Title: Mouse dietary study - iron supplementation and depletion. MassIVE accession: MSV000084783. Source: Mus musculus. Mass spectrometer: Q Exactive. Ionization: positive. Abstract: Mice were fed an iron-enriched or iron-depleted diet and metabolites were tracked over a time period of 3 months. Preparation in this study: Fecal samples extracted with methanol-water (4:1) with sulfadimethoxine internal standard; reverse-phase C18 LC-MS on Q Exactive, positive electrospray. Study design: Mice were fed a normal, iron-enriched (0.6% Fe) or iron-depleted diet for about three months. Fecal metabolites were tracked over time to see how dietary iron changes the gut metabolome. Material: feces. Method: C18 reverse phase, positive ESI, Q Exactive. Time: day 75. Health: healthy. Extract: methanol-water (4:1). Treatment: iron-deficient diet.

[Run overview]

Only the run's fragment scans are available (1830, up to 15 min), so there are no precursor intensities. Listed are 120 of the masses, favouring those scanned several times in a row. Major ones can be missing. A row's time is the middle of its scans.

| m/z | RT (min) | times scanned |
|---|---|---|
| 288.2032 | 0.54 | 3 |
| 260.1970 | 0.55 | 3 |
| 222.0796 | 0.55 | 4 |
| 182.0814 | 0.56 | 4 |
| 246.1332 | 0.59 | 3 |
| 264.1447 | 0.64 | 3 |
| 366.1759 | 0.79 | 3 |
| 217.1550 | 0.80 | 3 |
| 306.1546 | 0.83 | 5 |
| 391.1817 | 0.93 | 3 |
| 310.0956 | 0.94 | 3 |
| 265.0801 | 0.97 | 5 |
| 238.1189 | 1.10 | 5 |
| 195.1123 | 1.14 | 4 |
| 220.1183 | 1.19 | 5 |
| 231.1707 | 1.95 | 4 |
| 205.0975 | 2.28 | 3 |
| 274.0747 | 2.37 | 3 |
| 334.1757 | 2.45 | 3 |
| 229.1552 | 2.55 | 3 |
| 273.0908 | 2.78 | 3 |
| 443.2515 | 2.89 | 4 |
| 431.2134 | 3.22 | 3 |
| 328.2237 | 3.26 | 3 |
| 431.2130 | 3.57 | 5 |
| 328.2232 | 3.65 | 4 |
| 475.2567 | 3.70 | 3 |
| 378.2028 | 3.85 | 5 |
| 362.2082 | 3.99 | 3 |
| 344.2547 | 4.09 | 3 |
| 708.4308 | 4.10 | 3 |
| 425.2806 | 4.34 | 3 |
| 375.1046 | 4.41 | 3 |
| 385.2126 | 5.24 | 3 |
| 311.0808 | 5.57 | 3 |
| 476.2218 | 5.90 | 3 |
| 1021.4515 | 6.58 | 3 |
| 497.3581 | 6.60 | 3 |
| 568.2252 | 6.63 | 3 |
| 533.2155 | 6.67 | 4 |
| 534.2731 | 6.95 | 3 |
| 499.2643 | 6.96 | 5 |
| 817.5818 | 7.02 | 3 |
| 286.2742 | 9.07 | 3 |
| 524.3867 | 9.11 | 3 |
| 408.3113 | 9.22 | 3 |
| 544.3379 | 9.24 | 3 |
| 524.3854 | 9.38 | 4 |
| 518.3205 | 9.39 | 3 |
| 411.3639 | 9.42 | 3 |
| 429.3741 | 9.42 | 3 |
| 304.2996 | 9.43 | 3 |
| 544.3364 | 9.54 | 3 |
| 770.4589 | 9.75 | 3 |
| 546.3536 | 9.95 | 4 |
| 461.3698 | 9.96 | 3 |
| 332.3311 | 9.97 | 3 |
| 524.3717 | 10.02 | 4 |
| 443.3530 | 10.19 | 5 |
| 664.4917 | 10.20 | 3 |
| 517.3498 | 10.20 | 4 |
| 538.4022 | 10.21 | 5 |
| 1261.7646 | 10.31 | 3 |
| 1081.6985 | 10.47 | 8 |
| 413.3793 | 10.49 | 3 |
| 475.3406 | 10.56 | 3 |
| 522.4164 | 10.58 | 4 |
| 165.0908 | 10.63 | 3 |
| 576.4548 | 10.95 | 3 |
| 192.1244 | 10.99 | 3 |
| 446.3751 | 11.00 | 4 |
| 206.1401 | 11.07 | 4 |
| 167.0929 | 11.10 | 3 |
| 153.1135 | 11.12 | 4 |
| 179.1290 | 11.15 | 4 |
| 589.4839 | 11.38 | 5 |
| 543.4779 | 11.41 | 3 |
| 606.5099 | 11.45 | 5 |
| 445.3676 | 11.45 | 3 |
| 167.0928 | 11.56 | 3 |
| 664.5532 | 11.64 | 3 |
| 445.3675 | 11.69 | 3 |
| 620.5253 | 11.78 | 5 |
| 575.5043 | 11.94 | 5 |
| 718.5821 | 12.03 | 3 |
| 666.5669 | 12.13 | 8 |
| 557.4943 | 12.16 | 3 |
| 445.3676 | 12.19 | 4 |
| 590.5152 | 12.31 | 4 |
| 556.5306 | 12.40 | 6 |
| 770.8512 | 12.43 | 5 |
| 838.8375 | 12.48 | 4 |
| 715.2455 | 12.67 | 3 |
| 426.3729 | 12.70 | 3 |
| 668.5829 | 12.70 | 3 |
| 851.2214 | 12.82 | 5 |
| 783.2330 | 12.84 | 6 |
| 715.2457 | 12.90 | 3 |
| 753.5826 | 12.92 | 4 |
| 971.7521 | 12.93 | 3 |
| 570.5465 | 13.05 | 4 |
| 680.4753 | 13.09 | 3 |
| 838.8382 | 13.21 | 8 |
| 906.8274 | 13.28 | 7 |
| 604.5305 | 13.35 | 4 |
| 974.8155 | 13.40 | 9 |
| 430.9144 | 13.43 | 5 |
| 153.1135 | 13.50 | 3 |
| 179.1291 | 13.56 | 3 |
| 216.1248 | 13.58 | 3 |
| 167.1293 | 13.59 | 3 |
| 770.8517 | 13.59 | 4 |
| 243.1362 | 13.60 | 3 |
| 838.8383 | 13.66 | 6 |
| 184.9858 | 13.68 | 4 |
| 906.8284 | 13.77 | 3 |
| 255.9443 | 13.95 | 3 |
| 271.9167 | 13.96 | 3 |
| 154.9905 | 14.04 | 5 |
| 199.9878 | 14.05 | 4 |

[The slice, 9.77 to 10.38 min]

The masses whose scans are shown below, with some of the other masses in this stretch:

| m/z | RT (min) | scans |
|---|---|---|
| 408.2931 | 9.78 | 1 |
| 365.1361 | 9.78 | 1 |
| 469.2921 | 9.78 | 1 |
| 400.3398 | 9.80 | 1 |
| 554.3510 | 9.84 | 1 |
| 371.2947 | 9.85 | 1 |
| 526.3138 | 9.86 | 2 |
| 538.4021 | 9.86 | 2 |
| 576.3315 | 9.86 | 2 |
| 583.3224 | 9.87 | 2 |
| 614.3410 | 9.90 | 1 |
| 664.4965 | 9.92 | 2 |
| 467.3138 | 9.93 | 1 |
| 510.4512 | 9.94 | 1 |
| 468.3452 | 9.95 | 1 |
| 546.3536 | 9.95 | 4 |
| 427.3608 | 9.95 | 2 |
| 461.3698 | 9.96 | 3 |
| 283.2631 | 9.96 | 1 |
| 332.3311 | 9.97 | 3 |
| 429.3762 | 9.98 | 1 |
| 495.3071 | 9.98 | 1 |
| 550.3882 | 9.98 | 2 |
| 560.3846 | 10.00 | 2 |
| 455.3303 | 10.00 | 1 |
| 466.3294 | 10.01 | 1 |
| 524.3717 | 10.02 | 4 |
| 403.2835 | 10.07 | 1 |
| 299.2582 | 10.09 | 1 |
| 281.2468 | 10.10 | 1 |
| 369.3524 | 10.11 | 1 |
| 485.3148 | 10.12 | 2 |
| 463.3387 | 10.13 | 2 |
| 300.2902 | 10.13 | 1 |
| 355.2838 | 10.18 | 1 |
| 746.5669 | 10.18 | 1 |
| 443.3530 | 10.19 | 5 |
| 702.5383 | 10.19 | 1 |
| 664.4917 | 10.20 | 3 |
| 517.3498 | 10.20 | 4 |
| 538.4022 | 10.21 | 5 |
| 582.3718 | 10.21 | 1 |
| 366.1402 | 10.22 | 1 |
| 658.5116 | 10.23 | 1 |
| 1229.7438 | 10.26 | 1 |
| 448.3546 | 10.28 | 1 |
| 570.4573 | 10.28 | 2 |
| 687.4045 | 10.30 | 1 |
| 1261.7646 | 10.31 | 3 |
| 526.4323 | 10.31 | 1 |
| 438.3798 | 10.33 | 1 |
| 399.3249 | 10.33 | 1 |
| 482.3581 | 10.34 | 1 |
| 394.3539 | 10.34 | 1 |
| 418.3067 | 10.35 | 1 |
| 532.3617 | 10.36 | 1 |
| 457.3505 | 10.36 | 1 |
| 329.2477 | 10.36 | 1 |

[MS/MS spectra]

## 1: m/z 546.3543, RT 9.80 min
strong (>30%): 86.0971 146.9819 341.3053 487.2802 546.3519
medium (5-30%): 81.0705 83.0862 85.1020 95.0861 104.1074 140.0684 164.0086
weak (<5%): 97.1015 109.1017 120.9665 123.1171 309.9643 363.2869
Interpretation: Likely formula C26H54NO7P ([M+Na]+, ion C26H54NNaO7P+). Confidence 0.97.
Peak assignments: 81.0705 C6H9+ | 83.0862 C6H11+ | 85.1020 C6H13+ | 86.0971 C5H12N+ | 95.0861 C7H11+ | 104.1074 C5H14NO+ | 109.1017 C8H13+ | 140.0684 C5H11NNaO2+ | 146.9819 C2H5NaO4P+ | 164.0086 C2H8NNaO4P+ | 341.3053 C21H41O3+ | 487.2802 C23H45NaO7P+ loss of C3H9N | 546.3519 C26H54NNaO7P+ (precursor)

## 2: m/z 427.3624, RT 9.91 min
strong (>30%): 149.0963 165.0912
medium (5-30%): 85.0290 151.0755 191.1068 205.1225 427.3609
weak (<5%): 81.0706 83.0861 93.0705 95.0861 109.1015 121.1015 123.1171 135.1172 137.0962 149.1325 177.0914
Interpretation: Small ions: 149.0963 C10H13O+, 85.0290 C4H5O2+.

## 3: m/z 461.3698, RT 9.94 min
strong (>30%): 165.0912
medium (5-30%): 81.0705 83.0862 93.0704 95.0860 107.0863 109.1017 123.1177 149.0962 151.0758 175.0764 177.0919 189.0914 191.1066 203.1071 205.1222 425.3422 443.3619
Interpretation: Small ions: 149.0962 C10H13O+, 123.1177 C9H15+, 109.1017 C8H13+, 107.0863 C8H11+, 95.0860 C7H11+, 93.0704 C7H9+, 83.0862 C6H11+, 81.0705 C6H9+. Tentative formulas, best first: C23H49N4O5+ 0.08.

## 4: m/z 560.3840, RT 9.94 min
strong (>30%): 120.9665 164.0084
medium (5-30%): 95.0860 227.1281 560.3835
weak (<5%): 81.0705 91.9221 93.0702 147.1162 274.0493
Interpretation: Likely CCC(CCC(C)C1CCC2C3CC=C4CC(OP(=O)(O)OCCN)CCC4(C)C3CCC12C)C(C)C (C31H56NO4P, [M+Na]+). Confidence 0.71. Likely class: Steroids and steroid derivatives. This ion alone may not settle the call.
Peak assignments: 81.0705 C6H9+ | 95.0860 C7H11+ | 164.0084 C2H8NNaO4P+ | 560.3835 C31H56NNaO4P+ (precursor)

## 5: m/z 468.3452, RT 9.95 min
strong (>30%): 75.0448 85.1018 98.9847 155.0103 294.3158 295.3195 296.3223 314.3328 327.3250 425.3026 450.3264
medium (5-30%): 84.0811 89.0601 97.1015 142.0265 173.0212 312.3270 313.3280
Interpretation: The ion is C23H51NO6P+. Confidence 1.00.
Peak assignments: 75.0448 C3H7O2+ | 84.0811 C5H10N+ | 85.1018 C6H13+ | 97.1015 C7H13+ | 98.9847 H4O4P+ | 142.0265 C2H9NO4P+ | 155.0103 C3H8O5P+ | 173.0212 C3H10O6P+ | 294.3158 C20H40N+ | 312.3270 C20H42NO+ loss of C3H9O5P | 327.3250 C21H43O2+ loss of C2H8NO4P | 425.3026 C21H46O6P+ loss of C2H5N

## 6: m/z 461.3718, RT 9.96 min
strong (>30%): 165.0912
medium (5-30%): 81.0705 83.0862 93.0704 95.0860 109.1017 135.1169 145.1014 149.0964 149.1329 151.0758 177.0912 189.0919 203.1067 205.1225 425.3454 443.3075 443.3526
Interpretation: Small ions: 149.1329 C11H17+, 149.0964 C10H13O+, 145.1014 C11H13+, 135.1169 C10H15+, 109.1017 C8H13+, 95.0860 C7H11+, 93.0704 C7H9+, 83.0862 C6H11+, 81.0705 C6H9+.

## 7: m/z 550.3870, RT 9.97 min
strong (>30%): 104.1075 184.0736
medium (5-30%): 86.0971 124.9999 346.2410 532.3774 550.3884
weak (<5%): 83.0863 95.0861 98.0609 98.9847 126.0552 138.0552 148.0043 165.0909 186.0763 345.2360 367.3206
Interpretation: Fragments are those of a lysophosphatidylcholine. Mass fits LPC 20:1, C28H56NO7P, as [M+H]+.
Peak assignments: 86.0971 C5H12N+ | 104.1075 C5H14NO+ | 124.9999 C2H6O4P+ | 184.0736 C5H15NO4P+ | 532.3774 C28H55NO6P+ loss of H2O | 550.3884 C28H57NO7P+ (precursor)

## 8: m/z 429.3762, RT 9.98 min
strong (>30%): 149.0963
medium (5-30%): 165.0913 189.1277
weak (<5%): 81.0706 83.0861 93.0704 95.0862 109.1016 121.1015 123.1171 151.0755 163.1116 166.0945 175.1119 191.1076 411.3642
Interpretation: Small ions: 149.0963 C10H13O+. Tentative formulas, best first: C26H53O2S+ 0.21.

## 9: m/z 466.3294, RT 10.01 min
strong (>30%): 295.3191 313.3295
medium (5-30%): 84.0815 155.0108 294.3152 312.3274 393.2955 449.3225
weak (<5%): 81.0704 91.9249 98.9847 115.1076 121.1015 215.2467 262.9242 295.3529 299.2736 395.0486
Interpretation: Tentative composition C23H49NO6P+.

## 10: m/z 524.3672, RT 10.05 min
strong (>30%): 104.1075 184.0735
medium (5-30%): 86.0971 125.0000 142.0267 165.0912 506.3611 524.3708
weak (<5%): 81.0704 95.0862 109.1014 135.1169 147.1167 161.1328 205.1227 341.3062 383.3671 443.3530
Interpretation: This mass peaks at the same time as that of scan 1, and together they fit one molecule, C26H54NO7P, as [M+Na]+ there and [M+H]+ here. Without that clue: Small ions: 104.1075 C5H14NO+, 86.0971 C5H12N+. Commonly read as 104.1075 (choline), though other structures fit.

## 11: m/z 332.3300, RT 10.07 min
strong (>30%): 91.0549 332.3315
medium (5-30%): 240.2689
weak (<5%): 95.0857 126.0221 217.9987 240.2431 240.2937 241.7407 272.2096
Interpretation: Tentatively Benzyl-dimethyl-tetradecylammonium, CCCCCCCCCCCCCC[N+](C)(C)Cc1ccccc1 or a related isomer (C23H42N, [M]+). Confidence 0.68.
Peak assignments: 91.0549 C7H7+ | 240.2689 C16H34N+ loss of C7H8 | 332.3315 C23H42N+ (precursor)

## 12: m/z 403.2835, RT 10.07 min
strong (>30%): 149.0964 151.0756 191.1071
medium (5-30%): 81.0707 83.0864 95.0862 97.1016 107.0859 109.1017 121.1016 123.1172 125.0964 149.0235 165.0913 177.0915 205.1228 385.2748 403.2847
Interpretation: The ion is C25H39O4+. Confidence 1.00. Likely class: Prenol lipids.
Peak assignments: 81.0707 C6H9+ | 83.0864 C6H11+ | 95.0862 C7H11+ | 97.1016 C7H13+ | 107.0859 C8H11+ | 109.1017 C8H13+ | 121.1016 C9H13+ | 123.1172 C9H15+ | 125.0964 C8H13O+ | 149.0235 C8H5O3+ | 149.0964 C10H13O+ | 151.0756 C9H11O2+ | 165.0913 C10H13O2+ | 177.0915 C11H13O2+ | 191.1071 C12H15O2+ | 205.1228 C13H17O2+ loss of C12H22O2 | 385.2748 C25H37O3+ loss of H2O | 403.2847 C25H39O4+ (precursor)

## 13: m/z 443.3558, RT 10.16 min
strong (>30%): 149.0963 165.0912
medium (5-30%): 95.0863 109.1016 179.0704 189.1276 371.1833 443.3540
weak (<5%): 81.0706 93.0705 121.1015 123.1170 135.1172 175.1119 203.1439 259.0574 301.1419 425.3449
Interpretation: Tentative formulas, best first: C26H51O3S+ 0.58. If C26H51O3S+: assigned product ions: 425.3449 C26H49O2S+, 189.1276 C13H17O+, 165.0912 C10H13O2+, 149.0963 C10H13O+, 109.1016 C8H13+, 95.0863 C7H11+, 81.0706 C6H9+.

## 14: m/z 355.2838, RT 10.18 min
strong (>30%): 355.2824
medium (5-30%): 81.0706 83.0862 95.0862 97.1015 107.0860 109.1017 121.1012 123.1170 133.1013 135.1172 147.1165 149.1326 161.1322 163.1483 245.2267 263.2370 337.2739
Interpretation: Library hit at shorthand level: MG 18:2 | C21H38O4 | [M+H]+.
Peak assignments: 81.0706 C6H9+ | 83.0862 C6H11+ | 95.0862 C7H11+ | 97.1015 C7H13+ | 107.0860 C8H11+ | 109.1017 C8H13+ | 121.1012 C9H13+ | 123.1170 C9H15+ | 133.1013 C10H13+ | 135.1172 C10H15+ | 147.1165 C11H15+ | 149.1326 C11H17+ | 161.1322 C12H17+ | 163.1483 C12H19+ loss of C9H20O4 | 245.2267 C18H29+ | 263.2370 C18H31O+ loss of C3H8O3 | 337.2739 C21H37O3+ loss of H2O | 355.2824 C21H39O4+ (precursor)

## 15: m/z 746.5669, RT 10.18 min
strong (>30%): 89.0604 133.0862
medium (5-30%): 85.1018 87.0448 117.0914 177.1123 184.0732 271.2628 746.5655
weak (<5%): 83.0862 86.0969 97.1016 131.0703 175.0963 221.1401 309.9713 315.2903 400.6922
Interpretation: Likely formula C37H76O13 ([M+NH4]+, ion C37H80NO13+). Confidence 0.75.
Peak assignments: 83.0862 C6H11+ | 85.1018 C6H13+ | 87.0448 C4H7O2+ | 89.0604 C4H9O2+ | 117.0914 C6H13O2+ | 133.0862 C6H13O3+ | 177.1123 C8H17O4+ | 271.2628 C17H35O2+ | 746.5655 C37H80NO13+ (precursor)
Structure candidates for C37H76O13 [M+NH4]+, most likely first: CCCCCCCCCCCCCOCCOCCOCCOCCOCCOCCOCCOCCOCCOCCOCCOCCO, p=37% | CC(C)CCCCCCCCCCOCCOCCOCCOCCOCCOCCOCCOCCOCCOCCOCCOCCO, p=4% | something else, p=59%

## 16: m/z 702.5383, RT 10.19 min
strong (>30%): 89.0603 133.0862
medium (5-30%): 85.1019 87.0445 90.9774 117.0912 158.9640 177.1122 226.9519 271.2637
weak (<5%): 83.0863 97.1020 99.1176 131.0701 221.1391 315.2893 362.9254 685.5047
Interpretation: Tentatively CCCCCCCCCCCCCOCCOCCOCCOCCOCCOCCOCCOCCOCCOCCOCCO or a related isomer (C35H72O12, [M+NH4]+). Confidence 0.57.
Peak assignments: 85.1019 C6H13+ | 87.0445 C4H7O2+ | 89.0603 C4H9O2+ | 97.1020 C7H13+ | 117.0912 C6H13O2+ | 133.0862 C6H13O3+ | 177.1122 C8H17O4+ | 271.2637 C17H35O2+

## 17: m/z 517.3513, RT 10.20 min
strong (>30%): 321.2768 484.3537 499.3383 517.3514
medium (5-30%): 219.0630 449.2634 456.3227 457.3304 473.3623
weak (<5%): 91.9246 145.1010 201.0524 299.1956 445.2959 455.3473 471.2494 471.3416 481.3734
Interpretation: Likely formula C29H50O6 ([M+Na]+, ion C29H50NaO6+). Confidence 0.75.
Peak assignments: 145.1010 C11H13+ | 201.0524 C10H10NaO3+ | 219.0630 C10H12NaO4+ | 321.2768 C19H38NaO2+ loss of C10H12O4 | 457.3304 C27H46NaO4+ loss of C2H4O2 | 473.3623 C28H50NaO4+ loss of CO2 | 499.3383 C29H48NaO5+ loss of H2O | 517.3514 C29H50NaO6+ (precursor)

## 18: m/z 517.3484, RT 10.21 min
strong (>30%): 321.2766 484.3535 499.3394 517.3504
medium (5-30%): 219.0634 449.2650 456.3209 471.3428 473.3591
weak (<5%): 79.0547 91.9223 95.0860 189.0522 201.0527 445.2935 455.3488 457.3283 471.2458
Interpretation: Likely formula C29H50O6 ([M+Na]+, ion C29H50NaO6+). Confidence 0.75.
Peak assignments: 79.0547 C6H7+ | 95.0860 C7H11+ | 189.0522 C9H10NaO3+ | 201.0527 C10H10NaO3+ | 219.0634 C10H12NaO4+ | 321.2766 C19H38NaO2+ loss of C10H12O4 | 445.2935 C25H42NaO5+ loss of C4H8O | 455.3488 C28H48NaO3+ loss of CH2O3 | 456.3209 C27H45NaO4+• | 457.3283 C27H46NaO4+ loss of C2H4O2 | 473.3591 C28H50NaO4+ loss of CO2 | 499.3394 C29H48NaO5+ loss of H2O | 517.3504 C29H50NaO6+ (precursor)

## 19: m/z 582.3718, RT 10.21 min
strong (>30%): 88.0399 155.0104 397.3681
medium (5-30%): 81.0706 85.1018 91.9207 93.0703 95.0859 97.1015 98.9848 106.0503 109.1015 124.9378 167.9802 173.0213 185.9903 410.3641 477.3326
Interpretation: Small ions: 109.1015 C8H13+, 106.0503 C3H8NO3+, 97.1015 C7H13+, 95.0859 C7H11+, 93.0703 C7H9+, 88.0399 C3H6NO2+, 85.1018 C6H13+, 81.0706 C6H9+.

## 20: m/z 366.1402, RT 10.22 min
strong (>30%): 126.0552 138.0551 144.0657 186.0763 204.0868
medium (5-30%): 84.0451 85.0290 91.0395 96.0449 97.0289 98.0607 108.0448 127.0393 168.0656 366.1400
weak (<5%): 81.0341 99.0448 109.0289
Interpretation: The ion is C14H24NO10+. Confidence 1.00.
Peak assignments: 84.0451 C4H6NO+ | 85.0290 C4H5O2+ | 91.0395 C3H7O3+ | 96.0449 C5H6NO+ | 97.0289 C5H5O2+ | 98.0607 C5H8NO+ | 108.0448 C6H6NO+ | 109.0289 C6H5O2+ | 126.0552 C6H8NO2+ | 127.0393 C6H7O3+ | 138.0551 C7H8NO2+ | 144.0657 C6H10NO3+ | 168.0656 C8H10NO3+ loss of C6H14O7 | 186.0763 C8H12NO4+ loss of C6H12O6 | 204.0868 C8H14NO5+ loss of C6H10O5 | 366.1400 C14H24NO10+ (precursor)

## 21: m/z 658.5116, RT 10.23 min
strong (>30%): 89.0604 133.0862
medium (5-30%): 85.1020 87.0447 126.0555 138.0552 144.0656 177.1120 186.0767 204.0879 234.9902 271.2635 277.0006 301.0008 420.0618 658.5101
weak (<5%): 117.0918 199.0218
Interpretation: Small ions: 144.0656 C6H10NO3+, 138.0552 C7H8NO2+, 133.0862 C6H13O3+, 126.0555 C6H8NO2+, 89.0604 C4H9O2+, 87.0447 C4H7O2+, 85.1020 C6H13+. Commonly read as 133.0862 (polyethylene glycol unit), 89.0604 (polyethylene glycol unit), though other structures fit. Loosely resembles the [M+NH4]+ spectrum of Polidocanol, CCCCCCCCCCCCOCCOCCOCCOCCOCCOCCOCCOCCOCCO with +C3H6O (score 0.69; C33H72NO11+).

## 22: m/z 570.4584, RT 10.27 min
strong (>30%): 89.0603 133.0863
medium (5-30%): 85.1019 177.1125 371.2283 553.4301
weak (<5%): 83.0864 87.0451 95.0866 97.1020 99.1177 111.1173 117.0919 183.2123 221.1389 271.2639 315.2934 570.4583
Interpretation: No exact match. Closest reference: Polidocanol, CCCCCCCCCCCCOCCOCCOCCOCCOCCOCCOCCOCCOCCO ([M+NH4]+ 600.4681), shifted by -30.0106 (-CH2O). Likely C29H60O9, observed as [M+NH4]+. The link is tentative.
Peak assignments: 83.0864 C6H11+ | 85.1019 C6H13+ | 87.0451 C4H7O2+ | 89.0603 C4H9O2+ | 97.1020 C7H13+ | 99.1177 C7H15+ | 111.1173 C8H15+ | 117.0919 C6H13O2+ | 133.0863 C6H13O3+ | 177.1125 C8H17O4+ | 221.1389 C10H21O5+ | 271.2639 C17H35O2+ | 371.2283 C16H35O9+ loss of C13H29N | 553.4301 C29H61O9+ loss of NH3 | 570.4583 C29H64NO9+ (precursor)

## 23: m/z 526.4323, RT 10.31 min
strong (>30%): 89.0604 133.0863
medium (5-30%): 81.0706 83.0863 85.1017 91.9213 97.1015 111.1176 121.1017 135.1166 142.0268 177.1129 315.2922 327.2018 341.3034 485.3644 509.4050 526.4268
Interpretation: Likely formula C27H56O8 ([M+NH4]+, ion C27H60NO8+). Confidence 0.94.
Peak assignments: 81.0706 C6H9+ | 83.0863 C6H11+ | 85.1017 C6H13+ | 97.1015 C7H13+ | 111.1176 C8H15+ | 121.1017 C9H13+ | 135.1166 C10H15+ | 142.0268 C6H6O4+• | 327.2018 C14H31O8+ loss of C13H29N | 509.4050 C27H57O8+ loss of NH3 | 526.4268 C27H60NO8+ (precursor)

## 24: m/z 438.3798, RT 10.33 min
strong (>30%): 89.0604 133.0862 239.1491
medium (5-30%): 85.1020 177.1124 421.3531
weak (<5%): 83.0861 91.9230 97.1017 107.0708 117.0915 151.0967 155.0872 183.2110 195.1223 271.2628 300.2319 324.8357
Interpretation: Likely formula C23H48O6 ([M+NH4]+, ion C23H52NO6+). Confidence 0.98. Likely class: Organooxygen compounds.
Peak assignments: 85.1020 C6H13+ | 239.1491 C10H23O6+ loss of C13H29N | 421.3531 C23H49O6+ loss of NH3

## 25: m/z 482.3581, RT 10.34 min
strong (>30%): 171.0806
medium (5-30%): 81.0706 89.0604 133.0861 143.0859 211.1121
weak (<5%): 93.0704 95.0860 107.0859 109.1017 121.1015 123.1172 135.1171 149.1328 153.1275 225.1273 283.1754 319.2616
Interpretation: Small ions: 143.0859 C11H11+, 133.0861 C6H13O3+, 89.0604 C4H9O2+, 81.0706 C6H9+. Tentative formulas, best first: C26H48N3O5+ 0.13.

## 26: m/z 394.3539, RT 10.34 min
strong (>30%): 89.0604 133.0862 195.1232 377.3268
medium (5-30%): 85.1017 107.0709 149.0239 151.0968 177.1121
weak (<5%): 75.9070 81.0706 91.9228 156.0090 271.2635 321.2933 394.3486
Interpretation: Likely formula C21H44O5 ([M+NH4]+, ion C21H48NO5+). Confidence 0.95. Likely class: Organooxygen compounds.
Peak assignments: 85.1017 C6H13+ | 107.0709 C4H11O3+ | 151.0968 C6H15O4+ | 195.1232 C8H19O5+ loss of C13H29N | 377.3268 C21H45O5+ loss of NH3
Structure candidates for C21H44O5 [M+NH4]+, most likely first: 2-[2-[2-(2-tridecoxyethoxy)ethoxy]ethoxy]ethanol, CCCCCCCCCCCCCOCCOCCOCCOCCO, p=13% | 2-[2-[2-(2-tridecan-7-yloxyethoxy)ethoxy]ethoxy]ethanol, CCCCCCC(CCCCCC)OCCOCCOCCOCCO, p=6% | CCCCCCCCCCCC(C)OCCOCCOCCOCCO (in silico), p=4% | something else, p=77%

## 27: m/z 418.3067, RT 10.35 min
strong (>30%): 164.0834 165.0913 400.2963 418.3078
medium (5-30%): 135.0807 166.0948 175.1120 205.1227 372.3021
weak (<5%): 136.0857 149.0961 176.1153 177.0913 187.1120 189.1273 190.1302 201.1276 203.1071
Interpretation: Formula C24H39N3O3 ([M+H]+), rings plus double bonds: 7. No structure assigned.
Peak assignments: 135.0807 C9H11O+ | 149.0961 C10H13O+ | 164.0834 C10H12O2+• | 165.0913 C10H13O2+ | 175.1120 C12H15O+ | 205.1227 C13H17O2+ | 372.3021 C23H38N3O+ loss of CH2O2 | 400.2963 C24H38N3O2+ loss of H2O | 418.3078 C24H40N3O3+ (precursor)

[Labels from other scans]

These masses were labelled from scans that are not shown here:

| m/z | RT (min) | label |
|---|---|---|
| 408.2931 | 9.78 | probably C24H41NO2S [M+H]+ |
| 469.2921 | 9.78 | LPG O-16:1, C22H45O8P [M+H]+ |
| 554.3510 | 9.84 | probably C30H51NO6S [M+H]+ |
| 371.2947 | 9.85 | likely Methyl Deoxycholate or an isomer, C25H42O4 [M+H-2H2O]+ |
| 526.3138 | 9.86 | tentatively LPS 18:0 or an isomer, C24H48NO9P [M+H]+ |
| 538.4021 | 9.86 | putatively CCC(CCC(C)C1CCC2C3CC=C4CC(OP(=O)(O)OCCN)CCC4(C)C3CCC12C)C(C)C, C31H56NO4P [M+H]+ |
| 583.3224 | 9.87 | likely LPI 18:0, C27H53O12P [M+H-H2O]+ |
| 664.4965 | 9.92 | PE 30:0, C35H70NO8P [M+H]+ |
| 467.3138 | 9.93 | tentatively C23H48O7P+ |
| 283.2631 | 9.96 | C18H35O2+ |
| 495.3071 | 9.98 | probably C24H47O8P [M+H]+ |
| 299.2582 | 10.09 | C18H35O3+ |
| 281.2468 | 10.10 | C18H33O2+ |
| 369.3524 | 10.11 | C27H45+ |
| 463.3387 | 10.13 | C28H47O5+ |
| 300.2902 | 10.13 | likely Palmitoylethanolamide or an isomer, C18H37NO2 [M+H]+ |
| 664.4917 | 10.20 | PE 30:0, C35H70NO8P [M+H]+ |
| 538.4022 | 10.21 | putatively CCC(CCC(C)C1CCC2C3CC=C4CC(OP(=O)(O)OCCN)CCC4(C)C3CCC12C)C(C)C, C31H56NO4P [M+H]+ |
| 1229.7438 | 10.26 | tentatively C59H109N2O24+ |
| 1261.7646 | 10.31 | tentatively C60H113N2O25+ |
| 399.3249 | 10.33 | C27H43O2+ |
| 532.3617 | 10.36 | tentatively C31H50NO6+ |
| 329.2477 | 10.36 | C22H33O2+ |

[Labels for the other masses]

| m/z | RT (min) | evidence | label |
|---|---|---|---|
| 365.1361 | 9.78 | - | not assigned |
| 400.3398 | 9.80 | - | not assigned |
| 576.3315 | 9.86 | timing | probably [M+Na]+ of the molecule that gives 554.3510 (C30H51NO6S) |
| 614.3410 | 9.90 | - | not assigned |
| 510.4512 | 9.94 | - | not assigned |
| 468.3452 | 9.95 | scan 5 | C23H51NO6P+ |
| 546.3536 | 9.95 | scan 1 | probably C26H54NO7P [M+Na]+ |
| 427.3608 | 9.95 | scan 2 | not assigned |
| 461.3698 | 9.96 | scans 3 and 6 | not assigned |
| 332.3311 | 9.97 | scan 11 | tentatively Benzyl-dimethyl-tetradecylammonium or an isomer, C23H42N [M]+, usually a lab contaminant |
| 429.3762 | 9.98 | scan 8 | not assigned |
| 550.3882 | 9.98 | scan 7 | LPC 20:1, C28H56NO7P [M+H]+ |
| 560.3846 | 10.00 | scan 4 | likely CCC(CCC(C)C1CCC2C3CC=C4CC(OP(=O)(O)OCCN)CCC4(C)C3CCC12C)C(C)C, C31H56NO4P [M+Na]+ |
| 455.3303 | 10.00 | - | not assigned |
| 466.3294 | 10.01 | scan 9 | tentatively C23H49NO6P+ |
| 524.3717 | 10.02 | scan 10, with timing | probably [M+H]+ of the molecule that gives 546.3536 (C26H54NO7P) |
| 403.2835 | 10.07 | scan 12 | C25H39O4+ |
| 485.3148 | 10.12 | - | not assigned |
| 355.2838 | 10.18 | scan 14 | putatively MG 18:2, C21H38O4 [M+H]+ |
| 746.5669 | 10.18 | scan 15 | probably C37H76O13 [M+NH4]+ |
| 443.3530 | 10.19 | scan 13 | not assigned |
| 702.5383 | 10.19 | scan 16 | tentatively CCCCCCCCCCCCCOCCOCCOCCOCCOCCOCCOCCOCCOCCOCCOCCO or an isomer, C35H72O12 [M+NH4]+, usually a lab contaminant |
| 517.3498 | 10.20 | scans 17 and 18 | probably C29H50O6 [M+Na]+ |
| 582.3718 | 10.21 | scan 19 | not assigned |
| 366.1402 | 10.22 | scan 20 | C14H24NO10+ |
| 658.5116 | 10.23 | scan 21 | not assigned |
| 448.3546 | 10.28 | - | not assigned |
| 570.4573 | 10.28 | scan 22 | probably C29H60O9 [M+NH4]+ |
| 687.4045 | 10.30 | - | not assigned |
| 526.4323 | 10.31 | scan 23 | probably C27H56O8 [M+NH4]+ |
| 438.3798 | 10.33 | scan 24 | probably C23H48O6 [M+NH4]+ |
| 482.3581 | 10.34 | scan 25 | not assigned |
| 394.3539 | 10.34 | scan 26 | probably C21H44O5 [M+NH4]+ |
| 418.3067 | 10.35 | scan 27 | probably C24H39N3O3 [M+H]+ |
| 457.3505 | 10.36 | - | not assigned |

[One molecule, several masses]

- At 9.84 min, 2 masses probably come from one molecule, C30H51NO6S: 554.3510 [M+H]+ and 576.3315 [M+Na]+.
- At 9.95 min, 2 masses probably come from one molecule, C26H54NO7P: 546.3536 [M+Na]+ and 524.3717 [M+H]+.